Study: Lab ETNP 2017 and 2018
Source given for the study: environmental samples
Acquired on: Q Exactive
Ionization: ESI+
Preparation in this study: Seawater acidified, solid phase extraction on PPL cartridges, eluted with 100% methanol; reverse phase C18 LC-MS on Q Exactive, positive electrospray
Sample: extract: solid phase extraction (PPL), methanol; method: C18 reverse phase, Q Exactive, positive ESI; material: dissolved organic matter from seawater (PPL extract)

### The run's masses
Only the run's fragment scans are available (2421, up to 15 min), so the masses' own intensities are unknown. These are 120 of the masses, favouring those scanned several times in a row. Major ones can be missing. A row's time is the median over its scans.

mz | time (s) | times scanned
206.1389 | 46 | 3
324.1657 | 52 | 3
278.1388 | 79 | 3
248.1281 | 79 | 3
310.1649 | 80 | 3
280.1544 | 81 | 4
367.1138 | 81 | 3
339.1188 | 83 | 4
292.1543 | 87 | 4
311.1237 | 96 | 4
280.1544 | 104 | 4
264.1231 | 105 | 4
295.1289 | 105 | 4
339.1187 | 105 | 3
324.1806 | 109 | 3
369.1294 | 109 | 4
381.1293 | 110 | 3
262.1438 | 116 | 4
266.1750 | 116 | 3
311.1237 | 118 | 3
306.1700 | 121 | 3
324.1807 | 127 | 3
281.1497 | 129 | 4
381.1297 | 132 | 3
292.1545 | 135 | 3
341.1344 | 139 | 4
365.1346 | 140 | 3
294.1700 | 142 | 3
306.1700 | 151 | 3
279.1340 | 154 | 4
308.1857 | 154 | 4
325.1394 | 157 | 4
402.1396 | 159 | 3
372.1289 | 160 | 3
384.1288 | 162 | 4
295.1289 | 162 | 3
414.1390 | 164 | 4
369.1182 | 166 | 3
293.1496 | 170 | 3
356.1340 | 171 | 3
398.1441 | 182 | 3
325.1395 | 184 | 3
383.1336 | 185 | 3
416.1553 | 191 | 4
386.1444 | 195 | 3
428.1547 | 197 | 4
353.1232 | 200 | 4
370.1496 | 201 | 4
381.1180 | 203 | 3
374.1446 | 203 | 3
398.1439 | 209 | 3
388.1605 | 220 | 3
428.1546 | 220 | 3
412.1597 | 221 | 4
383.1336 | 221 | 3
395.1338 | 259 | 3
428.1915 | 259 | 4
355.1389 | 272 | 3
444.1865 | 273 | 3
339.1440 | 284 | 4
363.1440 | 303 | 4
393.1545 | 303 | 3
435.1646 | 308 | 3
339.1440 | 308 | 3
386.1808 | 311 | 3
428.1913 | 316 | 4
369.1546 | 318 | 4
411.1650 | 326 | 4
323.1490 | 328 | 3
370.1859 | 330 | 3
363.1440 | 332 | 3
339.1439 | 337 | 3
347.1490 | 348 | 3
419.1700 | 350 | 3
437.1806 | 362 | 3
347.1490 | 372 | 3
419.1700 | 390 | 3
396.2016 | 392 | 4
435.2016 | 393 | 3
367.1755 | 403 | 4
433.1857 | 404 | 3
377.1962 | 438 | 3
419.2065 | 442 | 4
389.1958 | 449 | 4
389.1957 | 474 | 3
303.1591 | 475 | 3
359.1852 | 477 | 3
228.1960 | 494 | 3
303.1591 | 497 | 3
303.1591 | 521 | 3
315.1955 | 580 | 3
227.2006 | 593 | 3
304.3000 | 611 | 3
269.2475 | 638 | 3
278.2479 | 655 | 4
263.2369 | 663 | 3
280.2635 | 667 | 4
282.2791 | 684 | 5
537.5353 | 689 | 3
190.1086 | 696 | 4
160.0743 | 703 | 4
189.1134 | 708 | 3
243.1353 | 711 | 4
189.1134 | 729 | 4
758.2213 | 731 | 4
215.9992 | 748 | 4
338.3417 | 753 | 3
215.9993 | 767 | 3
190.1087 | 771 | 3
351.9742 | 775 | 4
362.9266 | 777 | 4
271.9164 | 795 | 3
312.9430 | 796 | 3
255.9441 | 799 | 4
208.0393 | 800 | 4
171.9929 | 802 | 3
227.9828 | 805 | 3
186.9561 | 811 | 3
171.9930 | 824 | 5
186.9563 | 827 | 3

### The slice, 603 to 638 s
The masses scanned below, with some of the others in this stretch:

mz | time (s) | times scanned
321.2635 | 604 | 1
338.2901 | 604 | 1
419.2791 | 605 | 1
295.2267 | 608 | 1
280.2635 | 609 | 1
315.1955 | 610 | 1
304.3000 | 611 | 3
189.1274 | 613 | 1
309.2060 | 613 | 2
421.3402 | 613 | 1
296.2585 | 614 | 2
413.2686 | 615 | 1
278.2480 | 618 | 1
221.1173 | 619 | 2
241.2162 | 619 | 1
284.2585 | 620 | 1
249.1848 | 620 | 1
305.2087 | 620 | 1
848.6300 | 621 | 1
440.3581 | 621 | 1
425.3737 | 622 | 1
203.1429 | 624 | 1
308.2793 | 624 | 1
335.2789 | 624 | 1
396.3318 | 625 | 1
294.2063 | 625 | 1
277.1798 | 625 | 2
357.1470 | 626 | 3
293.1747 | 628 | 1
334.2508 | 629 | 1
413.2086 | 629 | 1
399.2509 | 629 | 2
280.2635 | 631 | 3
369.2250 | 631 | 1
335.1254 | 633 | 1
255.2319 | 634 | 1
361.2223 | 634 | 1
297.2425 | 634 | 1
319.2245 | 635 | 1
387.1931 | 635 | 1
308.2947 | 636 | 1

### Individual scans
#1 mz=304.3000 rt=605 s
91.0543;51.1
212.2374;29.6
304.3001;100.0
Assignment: [M]+ of C21H38N: Benzododecinium, CCCCCCCCCCCC[N+](C)(C)Cc1ccccc1, or an isomer much like it. Confidence 0.97. Likely class: Benzene and substituted derivatives.
Peaks: 91.0543 C7H7+; 212.2374 C14H30N+; 304.3001 C21H38N+ precursor

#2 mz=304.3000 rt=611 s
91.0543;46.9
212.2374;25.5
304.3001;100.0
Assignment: [M]+ of C21H38N: Benzododecinium, CCCCCCCCCCCC[N+](C)(C)Cc1ccccc1, or an isomer much like it. Confidence 0.97. Likely class: Benzene and substituted derivatives.
Peaks: 91.0543 C7H7+; 212.2374 C14H30N+; 304.3001 C21H38N+ precursor

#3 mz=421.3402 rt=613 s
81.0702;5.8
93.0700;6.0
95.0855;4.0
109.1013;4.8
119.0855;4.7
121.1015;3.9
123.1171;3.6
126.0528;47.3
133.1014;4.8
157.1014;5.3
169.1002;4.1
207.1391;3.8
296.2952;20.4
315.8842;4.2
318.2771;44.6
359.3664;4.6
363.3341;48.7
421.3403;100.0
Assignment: [M+Na]+ of C23H46N2O3; probably pendecamaine, CCCCCCCCCCCCCCCC(=O)NCCC[N+](C)(C)CC(=O)[O-] or a near isomer. Confidence 0.76.
Peaks: 81.0702 C6H9+; 93.0700 C7H9+; 95.0855 C7H11+; 109.1013 C8H13+; 119.0855 C9H11+; 121.1015 C9H13+; 123.1171 C9H15+; 126.0528 C4H9NNaO2+; 133.1014 C10H13+; 157.1014 C12H13+; 296.2952 C19H38NO+; 318.2771 C19H37NNaO+; 363.3341 C21H44N2NaO+; 421.3403 C23H46N2NaO3+ precursor

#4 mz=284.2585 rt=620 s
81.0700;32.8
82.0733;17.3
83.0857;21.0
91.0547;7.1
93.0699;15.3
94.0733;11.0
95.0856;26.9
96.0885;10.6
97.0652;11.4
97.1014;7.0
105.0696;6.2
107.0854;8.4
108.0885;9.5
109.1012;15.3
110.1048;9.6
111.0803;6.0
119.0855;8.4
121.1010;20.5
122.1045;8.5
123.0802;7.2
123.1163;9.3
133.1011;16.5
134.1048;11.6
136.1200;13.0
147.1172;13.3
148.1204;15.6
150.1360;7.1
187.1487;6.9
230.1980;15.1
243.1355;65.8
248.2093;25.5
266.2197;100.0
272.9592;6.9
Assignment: Best ion formula, uncertain: C17H34NO2+.

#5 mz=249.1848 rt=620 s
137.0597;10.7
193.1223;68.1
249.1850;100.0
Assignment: [M+H]+ of C16H24O2, probably 3',5'-Bis(tert-butyl)-4'-hydroxyacetophenone, CC(=O)c1cc(C(C)(C)C)c(O)c(C(C)(C)C)c1. Confidence 0.86.
Possible structures for C16H24O2 [M+H]+ (probability): 3',5'-Bis(tert-butyl)-4'-hydroxyacetophenone, CC(=O)c1cc(C(C)(C)C)c(O)c(C(C)(C)C)c1 86%; 1-(3,5-dibutyl-4-hydroxyphenyl)ethanone, CCCCc1cc(C(C)=O)cc(CCCC)c1O 4%; something else 10%
Peaks: 137.0597 C8H9O2+; 193.1223 C12H17O2+ (piece *c1cc(C(C)=O)cc(C(C)(C)C)c1O); 249.1850 C16H25O2+ precursor

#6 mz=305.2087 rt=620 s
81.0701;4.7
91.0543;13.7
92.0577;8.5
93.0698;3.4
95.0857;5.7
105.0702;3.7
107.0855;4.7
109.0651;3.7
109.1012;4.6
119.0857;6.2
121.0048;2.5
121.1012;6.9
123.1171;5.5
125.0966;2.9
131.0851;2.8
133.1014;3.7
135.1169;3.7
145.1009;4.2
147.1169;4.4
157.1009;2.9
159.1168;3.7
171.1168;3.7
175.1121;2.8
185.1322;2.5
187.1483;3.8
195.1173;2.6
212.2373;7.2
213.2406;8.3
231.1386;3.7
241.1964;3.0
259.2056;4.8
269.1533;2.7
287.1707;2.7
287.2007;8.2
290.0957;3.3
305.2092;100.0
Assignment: Low-mass fragments fit 135.1169 C10H15+, 125.0966 C8H13O+, 123.1171 C9H15+, 121.1012 C9H13+, 109.1012 C8H13+, 109.0651 C7H9O+, 107.0855 C8H11+, 105.0702 C8H9+, 95.0857 C7H11+, 93.0698 C7H9+, 91.0543 C7H7+, 81.0701 C6H9+. Commonly read as 91.0543 (benzyl or tropylium), though other structures fit.

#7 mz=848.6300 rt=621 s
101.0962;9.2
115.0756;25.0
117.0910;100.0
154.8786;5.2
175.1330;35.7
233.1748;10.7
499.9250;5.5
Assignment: [M+NH4]+ of C42H86O15, probably CC(O)COC(C)COC(C)COC(C)COC(C)COC(C)COC(C)COC(C)COC(C)COC(C)COC(C)COC(C)COC(C)COC(C)CO. Confidence 0.77. Likely class: Organooxygen compounds.
Possible structures for C42H86O15 [M+NH4]+ (probability): CC(O)COC(C)COC(C)COC(C)COC(C)COC(C)COC(C)COC(C)COC(C)COC(C)COC(C)COC(C)COC(C)COC(C)CO 77%; something else 23%
Peaks: 101.0962 C6H13O+; 115.0756 C6H11O2+; 117.0910 C6H13O2+; 175.1330 C9H19O3+; 233.1748 C12H25O4+

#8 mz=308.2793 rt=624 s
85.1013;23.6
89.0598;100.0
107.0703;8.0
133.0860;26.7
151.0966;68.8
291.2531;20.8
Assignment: [M+NH4]+ of C16H34O4; a weak lead is 2-[2-(2-decoxyethoxy)ethoxy]ethanol, CCCCCCCCCCOCCOCCOCCO or something close to it. Confidence 0.56. Likely class: Organooxygen compounds.
Peaks: 85.1013 C6H13+; 107.0703 C4H11O3+; 151.0966 C6H15O4+; 291.2531 C16H35O4+

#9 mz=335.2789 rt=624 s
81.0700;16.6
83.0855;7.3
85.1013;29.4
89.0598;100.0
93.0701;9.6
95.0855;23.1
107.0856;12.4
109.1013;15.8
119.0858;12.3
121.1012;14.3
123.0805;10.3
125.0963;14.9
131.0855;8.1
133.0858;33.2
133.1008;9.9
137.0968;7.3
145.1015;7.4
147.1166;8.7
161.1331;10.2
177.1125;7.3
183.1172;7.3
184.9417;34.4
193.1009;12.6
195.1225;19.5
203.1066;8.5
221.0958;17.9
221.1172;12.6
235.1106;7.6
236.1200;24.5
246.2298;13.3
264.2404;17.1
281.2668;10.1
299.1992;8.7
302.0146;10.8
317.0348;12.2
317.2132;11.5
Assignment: Best ion formula, uncertain: C18H39O5+. Confidence 0.60.
Possible structures for C18H38O5 [M+H]+ (probability): 2-[2-[2-(2-decoxyethoxy)ethoxy]ethoxy]ethanol, CCCCCCCCCCOCCOCCOCCOCCO 14%; 2-[2-[2-[2-(3-methylnonoxy)ethoxy]ethoxy]ethoxy]ethanol, CCCCCCC(C)CCOCCOCCOCCOCCO 5%; 2-[2-[2-[2-(6-methylnonoxy)ethoxy]ethoxy]ethoxy]ethanol, CCCC(C)CCCCCOCCOCCOCCOCCO 4%; 2-[2-[2-[2-(4-methylnonoxy)ethoxy]ethoxy]ethoxy]ethanol, CCCCCC(C)CCCOCCOCCOCCOCCO 3%; something else 74%
Peaks: 81.0700 C6H9+; 83.0855 C6H11+; 85.1013 C6H13+; 93.0701 C7H9+; 95.0855 C7H11+; 107.0856 C8H11+; 109.1013 C8H13+; 119.0858 C9H11+; 121.1012 C9H13+; 123.0805 C8H11O+; 125.0963 C8H13O+; 131.0855 C10H11+; 133.1008 C10H13+; 137.0968 C9H13O+; 145.1015 C11H13+; 147.1166 C11H15+; 161.1331 C12H17+; 195.1225 C8H19O5+

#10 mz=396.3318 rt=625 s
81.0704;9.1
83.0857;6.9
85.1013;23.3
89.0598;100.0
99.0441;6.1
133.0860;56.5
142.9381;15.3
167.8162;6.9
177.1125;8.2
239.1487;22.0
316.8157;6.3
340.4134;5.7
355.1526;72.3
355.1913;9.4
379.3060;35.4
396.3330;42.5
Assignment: [M+NH4]+ of C20H42O6; a weak lead is 2-[2-[2-[2-(2-decoxyethoxy)ethoxy]ethoxy]ethoxy]ethanol, CCCCCCCCCCOCCOCCOCCOCCOCCO or something close to it. Confidence 0.50. Likely class: Organooxygen compounds.
Possible structures for C20H42O6 [M+NH4]+ (probability): 2-[2-[2-[2-(2-decoxyethoxy)ethoxy]ethoxy]ethoxy]ethanol, CCCCCCCCCCOCCOCCOCCOCCOCCO 32%; CCCCCCC(C)CCOCCOCCOCCOCCOCCO 5%; CCCCCCCC(C)COCCOCCOCCOCCOCCO 3%; something else 60%
Peaks: 81.0704 C6H9+; 83.0857 C6H11+; 85.1013 C6H13+; 89.0598 C4H9O2+; 99.0441 C5H7O2+; 133.0860 C6H13O3+; 177.1125 C8H17O4+; 239.1487 C10H23O6+; 379.3060 C20H43O6+; 396.3330 C20H46NO6+ precursor

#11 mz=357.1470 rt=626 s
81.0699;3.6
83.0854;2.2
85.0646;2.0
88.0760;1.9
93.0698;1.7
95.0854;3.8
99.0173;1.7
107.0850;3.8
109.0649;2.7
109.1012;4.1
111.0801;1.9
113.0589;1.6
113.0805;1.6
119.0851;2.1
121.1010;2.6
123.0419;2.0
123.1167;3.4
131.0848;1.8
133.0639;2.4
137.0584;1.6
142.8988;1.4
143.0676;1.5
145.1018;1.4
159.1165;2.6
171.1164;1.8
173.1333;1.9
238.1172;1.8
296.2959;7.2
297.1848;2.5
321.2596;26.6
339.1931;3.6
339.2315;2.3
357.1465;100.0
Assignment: Low-mass fragments fit 171.1164 C13H15+, 159.1165 C12H15+, 123.1167 C9H15+, 121.1010 C9H13+, 111.0801 C7H11O+, 109.1012 C8H13+, 109.0649 C7H9O+, 95.0854 C7H11+, 93.0698 C7H9+, 88.0760 C4H10NO+, 85.0646 C5H9O+, 83.0854 C6H11+, 81.0699 C6H9+.

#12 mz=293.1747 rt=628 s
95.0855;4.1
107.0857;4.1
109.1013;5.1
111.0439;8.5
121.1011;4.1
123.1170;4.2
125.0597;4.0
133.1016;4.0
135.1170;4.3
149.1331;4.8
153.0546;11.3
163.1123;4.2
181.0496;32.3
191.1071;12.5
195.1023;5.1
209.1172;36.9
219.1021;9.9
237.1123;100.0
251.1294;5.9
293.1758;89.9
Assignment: C17H25O4+; most likely C17H24O4 as [M+H]+. No structure assigned. Confidence 0.81.
Peaks: 95.0855 C7H11+; 107.0857 C8H11+; 109.1013 C8H13+; 111.0439 C6H7O2+; 121.1011 C9H13+; 123.1170 C9H15+; 125.0597 C7H9O2+; 133.1016 C10H13+; 135.1170 C10H15+; 149.1331 C11H17+; 153.0546 C8H9O3+; 163.1123 C11H15O+; 181.0496 C9H9O4+; 191.1071 C12H15O2+; 195.1023 C11H15O3+; 209.1172 C12H17O3+; 219.1021 C13H15O3+; 237.1123 C13H17O4+; 293.1758 C17H25O4+ precursor

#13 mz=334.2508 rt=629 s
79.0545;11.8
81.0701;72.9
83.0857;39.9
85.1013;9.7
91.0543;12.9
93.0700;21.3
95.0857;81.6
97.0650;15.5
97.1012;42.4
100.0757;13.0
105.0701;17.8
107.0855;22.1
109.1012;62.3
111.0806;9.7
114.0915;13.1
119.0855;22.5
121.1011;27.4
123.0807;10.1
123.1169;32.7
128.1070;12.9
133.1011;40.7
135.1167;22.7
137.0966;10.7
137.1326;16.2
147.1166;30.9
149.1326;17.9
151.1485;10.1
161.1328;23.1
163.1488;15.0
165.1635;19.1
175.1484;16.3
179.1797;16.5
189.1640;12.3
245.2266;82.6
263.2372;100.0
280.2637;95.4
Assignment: Low-mass fragments fit 165.1635 C12H21+, 161.1328 C12H17+, 151.1485 C11H19+, 149.1326 C11H17+, 147.1166 C11H15+, 137.1326 C10H17+, 137.0966 C9H13O+, 135.1167 C10H15+, 133.1011 C10H13+, 128.1070 C7H14NO+, 123.1169 C9H15+, 123.0807 C8H11O+, 121.1011 C9H13+, 119.0855 C9H11+, 114.0915 C6H12NO+, 111.0806 C7H11O+, 109.1012 C8H13+, 107.0855 C8H11+, 105.0701 C8H9+, 100.0757 C5H10NO+, 97.1012 C7H13+, 97.0650 C6H9O+, 95.0857 C7H11+, 93.0700 C7H9+, 91.0543 C7H7+, 85.1013 C6H13+, 83.0857 C6H11+, 81.0701 C6H9+, 79.0545 C6H7+.

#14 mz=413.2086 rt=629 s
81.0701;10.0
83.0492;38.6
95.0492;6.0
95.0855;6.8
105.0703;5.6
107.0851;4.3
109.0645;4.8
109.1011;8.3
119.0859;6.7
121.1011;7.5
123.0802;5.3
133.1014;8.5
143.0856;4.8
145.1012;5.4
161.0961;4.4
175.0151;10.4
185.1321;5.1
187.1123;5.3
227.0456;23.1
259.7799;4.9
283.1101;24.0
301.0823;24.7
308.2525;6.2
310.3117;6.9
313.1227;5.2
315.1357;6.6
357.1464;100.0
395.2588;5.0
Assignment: Best ion formula, uncertain: C21H34O6P+. Confidence 0.53.
Peaks: 81.0701 C6H9+; 83.0492 C5H7O+; 95.0492 C6H7O+; 95.0855 C7H11+; 105.0703 C8H9+; 107.0851 C8H11+; 109.0645 C7H9O+; 109.1011 C8H13+; 119.0859 C9H11+; 121.1011 C9H13+; 123.0802 C8H11O+; 133.1014 C10H13+; 143.0856 C11H11+; 145.1012 C11H13+; 161.0961 C11H13O+; 175.0151 C6H8O4P+; 185.1321 C14H17+; 187.1123 C13H15O+; 283.1101 C14H20O4P+; 315.1357 C15H24O5P+; 357.1464 C17H26O6P+

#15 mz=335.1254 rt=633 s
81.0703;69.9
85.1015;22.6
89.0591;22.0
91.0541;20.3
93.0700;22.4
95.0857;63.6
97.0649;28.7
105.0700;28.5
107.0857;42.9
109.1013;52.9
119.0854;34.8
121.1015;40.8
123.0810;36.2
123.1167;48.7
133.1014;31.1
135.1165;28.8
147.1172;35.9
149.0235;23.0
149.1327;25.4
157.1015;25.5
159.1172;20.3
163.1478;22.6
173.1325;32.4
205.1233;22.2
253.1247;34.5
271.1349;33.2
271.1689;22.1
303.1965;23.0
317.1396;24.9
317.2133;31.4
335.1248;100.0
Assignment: [M+Na]+ of C19H20O4; probably Benzyl butyl phthalate, CCCCOC(=O)c1ccccc1C(=O)OCc1ccccc1 or a near isomer. Confidence 0.87. Likely class: Benzene and substituted derivatives. Another ion of the same compound would help confirm this.
Peaks: 81.0703 C6H9+; 85.1015 C6H13+; 91.0541 C7H7+; 93.0700 C7H9+; 95.0857 C7H11+; 97.0649 C6H9O+; 105.0700 C8H9+; 107.0857 C8H11+; 109.1013 C8H13+; 119.0854 C9H11+; 121.1015 C9H13+; 123.0810 C8H11O+; 123.1167 C9H15+; 133.1014 C10H13+; 135.1165 C10H15+; 147.1172 C11H15+; 149.0235 C8H5O3+; 149.1327 C11H17+; 157.1015 C12H13+; 159.1172 C12H15+; 173.1325 C13H17+; 205.1233 C13H17O2+; 335.1248 C19H20NaO4+ precursor

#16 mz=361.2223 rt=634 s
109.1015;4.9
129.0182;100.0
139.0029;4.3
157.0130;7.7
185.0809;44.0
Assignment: [M+H]+ of C18H32O7, probably Tributyl citrate, CCCCOC(=O)CC(O)(CC(=O)OCCCC)C(=O)OCCCC. Confidence 0.79. Likely class: Carboxylic acids and derivatives.
Possible structures for C18H32O7 [M+H]+ (probability): Tributyl citrate, CCCCOC(=O)CC(O)(CC(=O)OCCCC)C(=O)OCCCC 79%; tris(2-methylpropyl) 2-hydroxypropane-1,2,3-tricarboxylate, CC(C)COC(=O)CC(O)(CC(=O)OCC(C)C)C(=O)OCC(C)C 5%; something else 16%
Peaks: 109.1015 C8H13+; 129.0182 C5H5O4+; 157.0130 C6H5O5+; 185.0809 C9H13O4+

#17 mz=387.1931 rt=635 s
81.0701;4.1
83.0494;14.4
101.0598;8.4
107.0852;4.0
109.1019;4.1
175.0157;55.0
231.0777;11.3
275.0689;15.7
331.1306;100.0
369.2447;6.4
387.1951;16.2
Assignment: Neutral losses: C4H8 to 331.1306. Low-mass fragments fit 101.0598 C5H9O2+, 83.0494 C5H7O+. Candidate ion formulas, none certain: C19H32O6P+ 0.40.

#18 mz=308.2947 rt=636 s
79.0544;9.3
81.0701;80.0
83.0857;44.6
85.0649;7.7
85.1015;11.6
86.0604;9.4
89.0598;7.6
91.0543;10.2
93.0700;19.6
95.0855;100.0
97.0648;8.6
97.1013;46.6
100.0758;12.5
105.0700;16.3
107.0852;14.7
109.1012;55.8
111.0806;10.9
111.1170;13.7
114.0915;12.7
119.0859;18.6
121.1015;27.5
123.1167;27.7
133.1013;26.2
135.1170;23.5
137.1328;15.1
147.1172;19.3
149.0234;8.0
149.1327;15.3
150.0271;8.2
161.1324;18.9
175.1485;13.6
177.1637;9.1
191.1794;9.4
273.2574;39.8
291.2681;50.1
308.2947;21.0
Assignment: C20H38NO+; most likely C20H37NO as [M+H]+. No structure assigned. Confidence 0.88.
Peaks: 79.0544 C6H7+; 81.0701 C6H9+; 83.0857 C6H11+; 85.0649 C5H9O+; 85.1015 C6H13+; 86.0604 C4H8NO+; 91.0543 C7H7+; 93.0700 C7H9+; 95.0855 C7H11+; 97.0648 C6H9O+; 97.1013 C7H13+; 100.0758 C5H10NO+; 105.0700 C8H9+; 107.0852 C8H11+; 109.1012 C8H13+; 111.0806 C7H11O+; 111.1170 C8H15+; 114.0915 C6H12NO+; 119.0859 C9H11+; 121.1015 C9H13+; 123.1167 C9H15+; 133.1013 C10H13+; 135.1170 C10H15+; 137.1328 C10H17+; 147.1172 C11H15+; 149.1327 C11H17+; 161.1324 C12H17+; 177.1637 C13H21+; 191.1794 C14H23+; 273.2574 C20H33+; 291.2681 C20H35O+; 308.2947 C20H38NO+ precursor

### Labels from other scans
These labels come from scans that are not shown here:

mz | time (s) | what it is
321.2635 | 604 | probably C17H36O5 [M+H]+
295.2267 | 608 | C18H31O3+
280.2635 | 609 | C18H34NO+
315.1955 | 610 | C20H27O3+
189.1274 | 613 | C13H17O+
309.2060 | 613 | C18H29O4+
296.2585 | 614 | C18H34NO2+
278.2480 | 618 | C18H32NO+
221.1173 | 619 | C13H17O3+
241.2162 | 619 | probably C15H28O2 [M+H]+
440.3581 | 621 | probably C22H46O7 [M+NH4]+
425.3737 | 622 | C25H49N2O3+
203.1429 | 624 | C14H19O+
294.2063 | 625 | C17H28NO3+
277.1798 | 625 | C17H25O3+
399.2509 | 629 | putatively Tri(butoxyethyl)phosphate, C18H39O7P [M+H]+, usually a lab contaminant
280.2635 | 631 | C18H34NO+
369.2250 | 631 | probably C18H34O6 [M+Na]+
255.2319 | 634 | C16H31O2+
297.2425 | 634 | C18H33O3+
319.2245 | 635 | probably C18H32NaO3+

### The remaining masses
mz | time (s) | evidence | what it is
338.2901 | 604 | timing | probably [M+NH4]+ of the molecule that gives 321.2635 (C17H36O5)
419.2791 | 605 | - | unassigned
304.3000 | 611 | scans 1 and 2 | Benzododecinium or an isomer, C21H38N [M]+, usually a lab contaminant
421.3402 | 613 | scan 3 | likely pendecamaine or an isomer, C23H46N2O3 [M+Na]+, usually a lab contaminant
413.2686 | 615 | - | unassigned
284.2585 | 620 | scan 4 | tentatively C17H34NO2+
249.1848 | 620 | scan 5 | likely 3',5'-Bis(tert-butyl)-4'-hydroxyacetophenone, C16H24O2 [M+H]+, usually a lab contaminant
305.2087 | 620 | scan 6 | unassigned
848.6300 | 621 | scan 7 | likely CC(O)COC(C)COC(C)COC(C)COC(C)COC(C)COC(C)COC(C)COC(C)COC(C)COC(C)COC(C)COC(C)COC(C)CO, C42H86O15 [M+NH4]+, usually a lab contaminant
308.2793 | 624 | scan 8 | tentatively 2-[2-(2-decoxyethoxy)ethoxy]ethanol or an isomer, C16H34O4 [M+NH4]+, usually a lab contaminant
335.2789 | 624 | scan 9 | tentatively C18H39O5+
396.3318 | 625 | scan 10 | tentatively 2-[2-[2-[2-(2-decoxyethoxy)ethoxy]ethoxy]ethoxy]ethanol or an isomer, C20H42O6 [M+NH4]+, usually a lab contaminant
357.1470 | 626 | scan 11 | unassigned
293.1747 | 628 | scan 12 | probably C17H24O4 [M+H]+
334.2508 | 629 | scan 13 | unassigned
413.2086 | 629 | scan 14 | tentatively C21H34O6P+
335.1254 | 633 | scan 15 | likely Benzyl butyl phthalate or an isomer, C19H20O4 [M+Na]+, usually a lab contaminant
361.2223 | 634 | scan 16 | likely Tributyl citrate, C18H32O7 [M+H]+, usually a lab contaminant
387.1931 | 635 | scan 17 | unassigned
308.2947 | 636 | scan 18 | probably C20H37NO [M+H]+

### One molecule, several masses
- At 604 s, 2 masses probably come from one molecule, C17H36O5: 321.2635 [M+H]+ and 338.2901 [M+NH4]+.